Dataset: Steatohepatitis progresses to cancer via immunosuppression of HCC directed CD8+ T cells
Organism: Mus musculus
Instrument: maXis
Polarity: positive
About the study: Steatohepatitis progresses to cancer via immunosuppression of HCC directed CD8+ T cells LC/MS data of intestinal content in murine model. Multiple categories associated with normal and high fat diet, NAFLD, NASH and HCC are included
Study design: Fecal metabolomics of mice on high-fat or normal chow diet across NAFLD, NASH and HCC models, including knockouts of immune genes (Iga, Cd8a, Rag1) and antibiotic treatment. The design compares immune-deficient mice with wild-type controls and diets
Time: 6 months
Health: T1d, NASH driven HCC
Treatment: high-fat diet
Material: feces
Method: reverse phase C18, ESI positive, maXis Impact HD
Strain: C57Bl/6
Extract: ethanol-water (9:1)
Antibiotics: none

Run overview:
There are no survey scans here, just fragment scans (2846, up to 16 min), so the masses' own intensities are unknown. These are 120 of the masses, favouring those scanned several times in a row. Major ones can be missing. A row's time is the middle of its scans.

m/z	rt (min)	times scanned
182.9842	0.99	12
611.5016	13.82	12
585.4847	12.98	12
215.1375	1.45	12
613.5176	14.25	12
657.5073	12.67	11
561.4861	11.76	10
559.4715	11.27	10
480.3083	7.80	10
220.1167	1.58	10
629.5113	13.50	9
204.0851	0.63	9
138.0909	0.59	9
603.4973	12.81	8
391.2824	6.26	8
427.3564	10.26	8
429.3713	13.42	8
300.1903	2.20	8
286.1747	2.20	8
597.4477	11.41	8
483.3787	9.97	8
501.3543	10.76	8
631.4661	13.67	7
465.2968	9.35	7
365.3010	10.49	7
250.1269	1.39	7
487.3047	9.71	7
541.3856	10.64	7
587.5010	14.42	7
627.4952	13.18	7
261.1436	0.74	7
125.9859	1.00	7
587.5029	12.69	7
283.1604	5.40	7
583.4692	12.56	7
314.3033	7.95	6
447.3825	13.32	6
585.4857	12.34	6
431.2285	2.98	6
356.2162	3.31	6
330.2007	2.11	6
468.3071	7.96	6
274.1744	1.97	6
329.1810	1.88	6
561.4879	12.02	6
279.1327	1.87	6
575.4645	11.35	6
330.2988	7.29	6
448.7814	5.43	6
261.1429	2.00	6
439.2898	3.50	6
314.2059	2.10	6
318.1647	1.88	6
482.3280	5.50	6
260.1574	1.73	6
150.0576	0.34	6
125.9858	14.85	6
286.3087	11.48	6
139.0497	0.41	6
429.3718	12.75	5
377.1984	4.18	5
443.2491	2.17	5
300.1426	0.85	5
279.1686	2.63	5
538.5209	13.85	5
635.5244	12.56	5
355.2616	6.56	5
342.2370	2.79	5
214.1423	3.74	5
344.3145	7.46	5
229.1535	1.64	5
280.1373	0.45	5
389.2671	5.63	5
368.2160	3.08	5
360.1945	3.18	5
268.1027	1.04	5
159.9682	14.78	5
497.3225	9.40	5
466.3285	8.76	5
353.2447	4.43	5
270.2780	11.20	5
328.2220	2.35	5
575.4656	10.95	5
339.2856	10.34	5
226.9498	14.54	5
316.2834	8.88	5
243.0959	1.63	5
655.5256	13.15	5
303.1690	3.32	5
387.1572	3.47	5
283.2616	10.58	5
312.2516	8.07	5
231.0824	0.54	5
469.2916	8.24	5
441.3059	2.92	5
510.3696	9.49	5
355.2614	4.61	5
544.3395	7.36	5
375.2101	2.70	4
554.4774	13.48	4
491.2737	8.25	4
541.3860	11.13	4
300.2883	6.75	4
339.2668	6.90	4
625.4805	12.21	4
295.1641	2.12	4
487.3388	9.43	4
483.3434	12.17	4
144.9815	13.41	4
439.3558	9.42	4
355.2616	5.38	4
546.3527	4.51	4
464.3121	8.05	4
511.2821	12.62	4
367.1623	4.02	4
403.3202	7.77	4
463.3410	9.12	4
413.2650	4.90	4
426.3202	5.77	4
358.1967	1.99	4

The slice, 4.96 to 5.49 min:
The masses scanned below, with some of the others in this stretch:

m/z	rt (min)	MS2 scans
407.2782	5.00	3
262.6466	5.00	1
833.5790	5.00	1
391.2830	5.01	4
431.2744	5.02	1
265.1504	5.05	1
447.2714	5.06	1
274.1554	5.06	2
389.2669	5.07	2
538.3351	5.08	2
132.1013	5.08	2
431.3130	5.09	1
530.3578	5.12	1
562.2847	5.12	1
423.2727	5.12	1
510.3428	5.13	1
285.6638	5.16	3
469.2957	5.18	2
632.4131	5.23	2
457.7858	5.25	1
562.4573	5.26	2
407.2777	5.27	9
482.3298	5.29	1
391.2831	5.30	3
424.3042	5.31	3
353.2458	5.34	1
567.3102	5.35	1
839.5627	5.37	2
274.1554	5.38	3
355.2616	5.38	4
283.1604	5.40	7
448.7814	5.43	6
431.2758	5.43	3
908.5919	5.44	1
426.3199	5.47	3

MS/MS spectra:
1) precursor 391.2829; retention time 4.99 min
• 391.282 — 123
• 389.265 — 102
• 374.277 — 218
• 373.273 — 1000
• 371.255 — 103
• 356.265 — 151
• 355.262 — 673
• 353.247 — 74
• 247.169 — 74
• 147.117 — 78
The ion is C24H39O4+. Estimated probability 1.00. Likely class: Steroids and steroid derivatives.
Chance of each structure: 3beta-Hydroxy-11-oxo-5beta-cholan-24-oic Acid, CC(CCC(=O)O)C1CCC2C3CCC4CC(O)CCC4(C)C3C(=O)CC12C as [M+H]+: 0.06 | cholic acid, CC(CCC(=O)O)C1CCC2C3C(O)CC4CC(O)CCC4(C)C3CC(O)C12C as [M+H-H2O]+: 0.04 | 3a,7k-chenodeoxy-cholic-acid, CC(CCC(=O)O)C1CCC2C3C(=O)CC4CC(O)CCC4(C)C3CCC12C as [M+H]+: 0.04 | not listed: 0.86
Assigned peaks: 391.282 precursor | 373.273 C24H37O3+ (loss of H2O) | 355.262 C24H35O2+ (loss of 2 H2O) | 247.169 C16H23O2+ | 147.117 C11H15+

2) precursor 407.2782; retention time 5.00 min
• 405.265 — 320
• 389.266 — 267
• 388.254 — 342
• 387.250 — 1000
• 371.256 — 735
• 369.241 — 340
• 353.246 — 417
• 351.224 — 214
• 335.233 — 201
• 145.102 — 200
The ion is C24H39O5+. A better scan would help confirm this.

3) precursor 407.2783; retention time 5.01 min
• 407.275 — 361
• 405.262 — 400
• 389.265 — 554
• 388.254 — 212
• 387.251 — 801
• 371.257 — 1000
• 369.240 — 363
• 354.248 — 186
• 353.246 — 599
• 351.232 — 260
The ion is C24H39O5+.

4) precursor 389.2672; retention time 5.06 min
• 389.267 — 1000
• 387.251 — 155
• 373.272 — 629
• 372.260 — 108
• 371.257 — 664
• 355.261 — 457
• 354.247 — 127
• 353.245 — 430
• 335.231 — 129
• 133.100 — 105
The ion is C24H37O4+.

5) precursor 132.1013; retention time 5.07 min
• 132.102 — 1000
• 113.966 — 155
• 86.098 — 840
Tentative composition C6H14NO2+. A better scan would help confirm this.

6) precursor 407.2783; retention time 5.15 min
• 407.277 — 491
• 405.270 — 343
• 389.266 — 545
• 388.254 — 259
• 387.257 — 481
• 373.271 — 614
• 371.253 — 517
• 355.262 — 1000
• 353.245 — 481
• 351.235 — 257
The ion is C24H39O5+.

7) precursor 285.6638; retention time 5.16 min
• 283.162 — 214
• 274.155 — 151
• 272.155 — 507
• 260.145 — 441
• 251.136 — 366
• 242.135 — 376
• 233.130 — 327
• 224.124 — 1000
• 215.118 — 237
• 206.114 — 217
Not annotated.

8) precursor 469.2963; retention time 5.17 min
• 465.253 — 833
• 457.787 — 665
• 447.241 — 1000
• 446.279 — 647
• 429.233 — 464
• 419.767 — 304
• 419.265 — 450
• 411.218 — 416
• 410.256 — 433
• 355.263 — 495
Not annotated.

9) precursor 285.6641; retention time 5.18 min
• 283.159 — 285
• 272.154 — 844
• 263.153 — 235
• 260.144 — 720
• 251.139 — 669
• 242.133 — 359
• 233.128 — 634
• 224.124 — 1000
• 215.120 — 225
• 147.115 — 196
No annotation.

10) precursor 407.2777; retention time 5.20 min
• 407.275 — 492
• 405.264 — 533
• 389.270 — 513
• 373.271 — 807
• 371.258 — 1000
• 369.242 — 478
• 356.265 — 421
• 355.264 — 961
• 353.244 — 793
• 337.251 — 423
The ion is C24H39O5+.

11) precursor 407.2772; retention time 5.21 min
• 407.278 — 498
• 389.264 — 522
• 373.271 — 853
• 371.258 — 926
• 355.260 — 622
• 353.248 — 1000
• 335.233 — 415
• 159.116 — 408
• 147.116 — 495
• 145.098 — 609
The ion is C24H39O5+.

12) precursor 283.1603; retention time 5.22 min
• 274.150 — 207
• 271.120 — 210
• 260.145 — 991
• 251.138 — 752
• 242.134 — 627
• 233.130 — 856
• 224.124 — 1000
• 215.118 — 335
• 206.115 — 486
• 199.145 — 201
Tentative composition C12H24N2NaO4+. A better scan would help confirm this.

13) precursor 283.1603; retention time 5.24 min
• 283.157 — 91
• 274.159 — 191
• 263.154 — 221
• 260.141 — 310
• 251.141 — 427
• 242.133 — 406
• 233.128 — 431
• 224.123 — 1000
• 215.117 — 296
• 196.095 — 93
Tentative composition C12H24N2NaO4+. A better scan would help confirm this. Much of the strong signal is not assigned to this ion.

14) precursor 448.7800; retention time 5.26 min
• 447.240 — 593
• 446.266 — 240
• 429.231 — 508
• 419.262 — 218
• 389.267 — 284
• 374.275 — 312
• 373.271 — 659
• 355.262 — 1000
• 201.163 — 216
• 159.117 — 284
Fragments with one fitting formula: 159.117 C12H15+.

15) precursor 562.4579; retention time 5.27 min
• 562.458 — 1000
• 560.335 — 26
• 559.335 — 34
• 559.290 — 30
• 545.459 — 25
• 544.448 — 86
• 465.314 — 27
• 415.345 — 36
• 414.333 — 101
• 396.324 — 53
Neutral losses: H2O to 544.448.

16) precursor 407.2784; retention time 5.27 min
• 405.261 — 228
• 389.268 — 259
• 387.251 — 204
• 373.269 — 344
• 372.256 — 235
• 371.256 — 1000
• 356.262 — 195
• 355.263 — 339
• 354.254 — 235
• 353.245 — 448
The ion is C24H39O5+.

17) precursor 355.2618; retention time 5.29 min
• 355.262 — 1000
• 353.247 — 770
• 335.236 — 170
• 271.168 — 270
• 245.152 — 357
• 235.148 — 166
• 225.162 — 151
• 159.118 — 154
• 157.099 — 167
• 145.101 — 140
The ion is C24H35O2+.

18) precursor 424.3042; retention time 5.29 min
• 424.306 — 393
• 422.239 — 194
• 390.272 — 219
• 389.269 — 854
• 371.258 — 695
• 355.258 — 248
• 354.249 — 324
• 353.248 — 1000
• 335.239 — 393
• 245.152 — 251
Tentatively 3-alpha-7-beta-12-keto, CC(CCC(=O)O)C1CCC2C3C(O)CC4CC(O)CCC4(C)C3CC(=O)C12C or a related isomer (C24H38O5, [M+NH4]+). A better scan would help confirm this. Estimated probability 0.52.
Chance of each structure for C24H38O5 [M+NH4]+: 3-alpha-7-beta-12-keto, CC(CCC(=O)O)C1CCC2C3C(O)CC4CC(O)CCC4(C)C3CC(=O)C12C: 0.45 | not listed: 0.55
Assigned peaks: 424.306 precursor | 389.269 C24H37O4+ (loss of H2O + NH3) | 371.258 C24H35O3+ (loss of 2 H2O + NH3) | 353.248 C24H33O2+

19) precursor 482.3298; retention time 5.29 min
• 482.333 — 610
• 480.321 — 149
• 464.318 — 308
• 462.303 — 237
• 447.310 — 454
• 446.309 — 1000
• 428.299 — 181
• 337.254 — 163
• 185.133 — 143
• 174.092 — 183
Neutral losses: H2O to 464.318, 2 H2O to 446.309, 3 H2O to 428.299.

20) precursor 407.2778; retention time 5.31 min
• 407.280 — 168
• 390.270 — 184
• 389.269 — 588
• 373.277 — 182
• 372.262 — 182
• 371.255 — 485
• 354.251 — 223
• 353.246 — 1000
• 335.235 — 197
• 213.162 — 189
[M+H]+ of C24H38O5; best candidate, uncertain: 3-alpha-7-beta-12-keto, CC(CCC(=O)O)C1CCC2C3C(O)CC4CC(O)CCC4(C)C3CC(=O)C12C. Estimated probability 0.55. Likely class: Steroids and steroid derivatives.
Chance of each structure for C24H38O5 [M+H]+: 3-alpha-7-beta-12-keto, CC(CCC(=O)O)C1CCC2C3C(O)CC4CC(O)CCC4(C)C3CC(=O)C12C: 0.55 | 3alpha,12beta-Dihydroxy-11-oxo-5beta-cholan-24-oic Acid, CC(CCC(=O)O)C1CCC2C3CCC4CC(O)CCC4(C)C3C(=O)C(O)C12C: 0.05 | CC(CCC(=O)O)C1CC(=O)C2C3CCC4CC(O)CCC4(C)C3CC(O)C12C: 0.04 | not listed: 0.36
Assigned peaks: 407.280 precursor | 389.269 C24H37O4+ (loss of H2O) | 372.262 C24H36O3+• | 371.255 C24H35O3+ (loss of 2 H2O) | 353.246 C24H33O2+ (loss of 3 H2O) | 335.235 C24H31O+ | 213.162 C16H21+

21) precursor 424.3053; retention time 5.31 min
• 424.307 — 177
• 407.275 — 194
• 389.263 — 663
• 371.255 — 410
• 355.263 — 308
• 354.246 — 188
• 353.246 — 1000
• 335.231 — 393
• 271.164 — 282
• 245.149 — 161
[M+NH4]+ of C24H38O5; best candidate, uncertain: 7-Ketodeoxycholic acid, CC(CCC(=O)O)C1CCC2C3C(=O)CC4CC(O)CCC4(C)C3CC(O)C12C.

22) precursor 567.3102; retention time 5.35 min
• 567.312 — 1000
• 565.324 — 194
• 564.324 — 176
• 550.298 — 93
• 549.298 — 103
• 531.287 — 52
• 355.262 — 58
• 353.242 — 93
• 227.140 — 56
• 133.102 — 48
Neutral losses: H2O to 549.298, 2 H2O to 531.287.

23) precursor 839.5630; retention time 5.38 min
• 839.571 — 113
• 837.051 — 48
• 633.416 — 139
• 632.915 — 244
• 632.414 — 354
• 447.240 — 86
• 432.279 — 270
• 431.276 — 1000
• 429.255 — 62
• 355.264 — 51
Tentative composition C48H80NaO10+. A better scan would help confirm this.

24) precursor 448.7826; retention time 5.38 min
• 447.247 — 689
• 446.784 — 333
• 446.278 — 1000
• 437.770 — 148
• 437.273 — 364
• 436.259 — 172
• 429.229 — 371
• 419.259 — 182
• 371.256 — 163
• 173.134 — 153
Unassigned.

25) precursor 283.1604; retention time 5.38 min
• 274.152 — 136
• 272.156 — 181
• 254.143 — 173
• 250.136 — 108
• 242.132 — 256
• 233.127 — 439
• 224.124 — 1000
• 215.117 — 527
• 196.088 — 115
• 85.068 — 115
Tentative composition C12H24N2NaO4+. A better scan would help confirm this.

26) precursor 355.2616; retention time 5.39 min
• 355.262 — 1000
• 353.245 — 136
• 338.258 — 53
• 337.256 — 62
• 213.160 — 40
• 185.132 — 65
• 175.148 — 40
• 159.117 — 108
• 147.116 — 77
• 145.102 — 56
The ion is C24H35O2+. May be an in-source fragment.

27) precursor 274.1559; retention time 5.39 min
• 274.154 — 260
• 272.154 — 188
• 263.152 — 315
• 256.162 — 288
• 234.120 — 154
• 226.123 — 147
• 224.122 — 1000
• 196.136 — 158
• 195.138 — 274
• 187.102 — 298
Not annotated.

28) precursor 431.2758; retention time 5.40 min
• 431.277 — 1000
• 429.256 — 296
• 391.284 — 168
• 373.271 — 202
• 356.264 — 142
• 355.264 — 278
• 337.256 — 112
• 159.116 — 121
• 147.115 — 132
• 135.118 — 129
Fragments with one fitting formula: 159.116 C12H15+, 135.118 C10H15+.

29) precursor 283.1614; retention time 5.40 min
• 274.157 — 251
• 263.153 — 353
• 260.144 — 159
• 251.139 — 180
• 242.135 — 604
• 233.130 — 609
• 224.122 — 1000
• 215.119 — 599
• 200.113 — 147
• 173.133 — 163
Tentative composition C12H24N2NaO4+. A better scan would help confirm this. Much of the strong signal is not assigned to this ion.

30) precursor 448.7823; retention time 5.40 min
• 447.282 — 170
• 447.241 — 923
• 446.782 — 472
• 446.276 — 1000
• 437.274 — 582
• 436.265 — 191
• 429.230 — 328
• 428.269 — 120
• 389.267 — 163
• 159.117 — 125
Fragments with one fitting formula: 159.117 C12H15+.

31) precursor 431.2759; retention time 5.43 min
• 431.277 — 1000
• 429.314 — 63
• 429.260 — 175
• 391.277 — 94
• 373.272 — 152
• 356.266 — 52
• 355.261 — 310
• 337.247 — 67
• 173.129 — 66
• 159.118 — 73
Tentative composition C24H40NaO5+. Estimated probability 0.85.
Assigned peaks: 431.277 precursor | 337.247 C22H34NaO+ (loss of C2H6O4)

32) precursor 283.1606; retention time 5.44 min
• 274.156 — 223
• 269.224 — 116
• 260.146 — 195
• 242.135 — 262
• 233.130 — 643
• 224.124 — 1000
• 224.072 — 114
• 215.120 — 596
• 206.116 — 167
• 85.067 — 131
Tentative composition C12H24N2NaO4+. A better scan would help confirm this. Much of the strong signal is not assigned to this ion.

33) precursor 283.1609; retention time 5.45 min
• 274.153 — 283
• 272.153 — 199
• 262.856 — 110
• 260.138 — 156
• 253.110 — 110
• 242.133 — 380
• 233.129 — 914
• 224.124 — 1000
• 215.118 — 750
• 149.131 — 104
Tentative composition C12H24N2NaO4+. A better scan would help confirm this. Much of the strong signal is not assigned to this ion.

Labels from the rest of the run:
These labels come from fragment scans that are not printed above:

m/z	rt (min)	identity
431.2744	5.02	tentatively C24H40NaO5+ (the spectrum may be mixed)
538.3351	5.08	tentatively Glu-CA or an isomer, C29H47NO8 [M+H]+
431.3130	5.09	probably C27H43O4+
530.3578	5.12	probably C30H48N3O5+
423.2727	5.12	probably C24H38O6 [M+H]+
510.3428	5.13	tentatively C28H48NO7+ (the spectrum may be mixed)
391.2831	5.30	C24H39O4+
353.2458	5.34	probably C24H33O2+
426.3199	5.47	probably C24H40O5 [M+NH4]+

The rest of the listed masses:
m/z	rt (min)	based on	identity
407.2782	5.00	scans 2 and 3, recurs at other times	probably C24H39O5+ (perhaps background, or a peak's tail)
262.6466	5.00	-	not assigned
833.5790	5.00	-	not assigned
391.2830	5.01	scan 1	C24H39O4+
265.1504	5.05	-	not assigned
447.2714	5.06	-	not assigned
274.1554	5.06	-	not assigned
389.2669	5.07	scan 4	probably C24H37O4+
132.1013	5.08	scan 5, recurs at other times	tentatively C6H14NO2+ (perhaps background, or a peak's tail)
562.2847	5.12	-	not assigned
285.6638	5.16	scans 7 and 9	not assigned
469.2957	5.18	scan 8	not assigned
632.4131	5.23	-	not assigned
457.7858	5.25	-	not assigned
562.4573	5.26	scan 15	not assigned
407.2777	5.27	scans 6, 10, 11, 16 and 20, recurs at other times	tentatively 3-alpha-7-beta-12-keto, C24H38O5 [M+H]+ (perhaps background, or a peak's tail)
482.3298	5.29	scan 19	not assigned
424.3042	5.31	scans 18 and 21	tentatively 3-alpha-7-beta-12-keto or an isomer, C24H38O5 [M+NH4]+
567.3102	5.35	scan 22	not assigned
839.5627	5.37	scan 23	tentatively C48H80NaO10+
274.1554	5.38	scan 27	not assigned
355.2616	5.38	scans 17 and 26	probably C24H35O2+
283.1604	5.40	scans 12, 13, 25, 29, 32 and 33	tentatively C12H24N2NaO4+
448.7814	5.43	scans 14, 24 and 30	not assigned
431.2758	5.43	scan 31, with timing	probably [M+Na]+ of the molecule that gives 426.3199 (C24H40O5)
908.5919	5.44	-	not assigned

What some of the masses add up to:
- At 5.47 min, 2 masses probably come from one molecule, C24H40O5: 426.3199 [M+NH4]+ and 431.2758 [M+Na]+.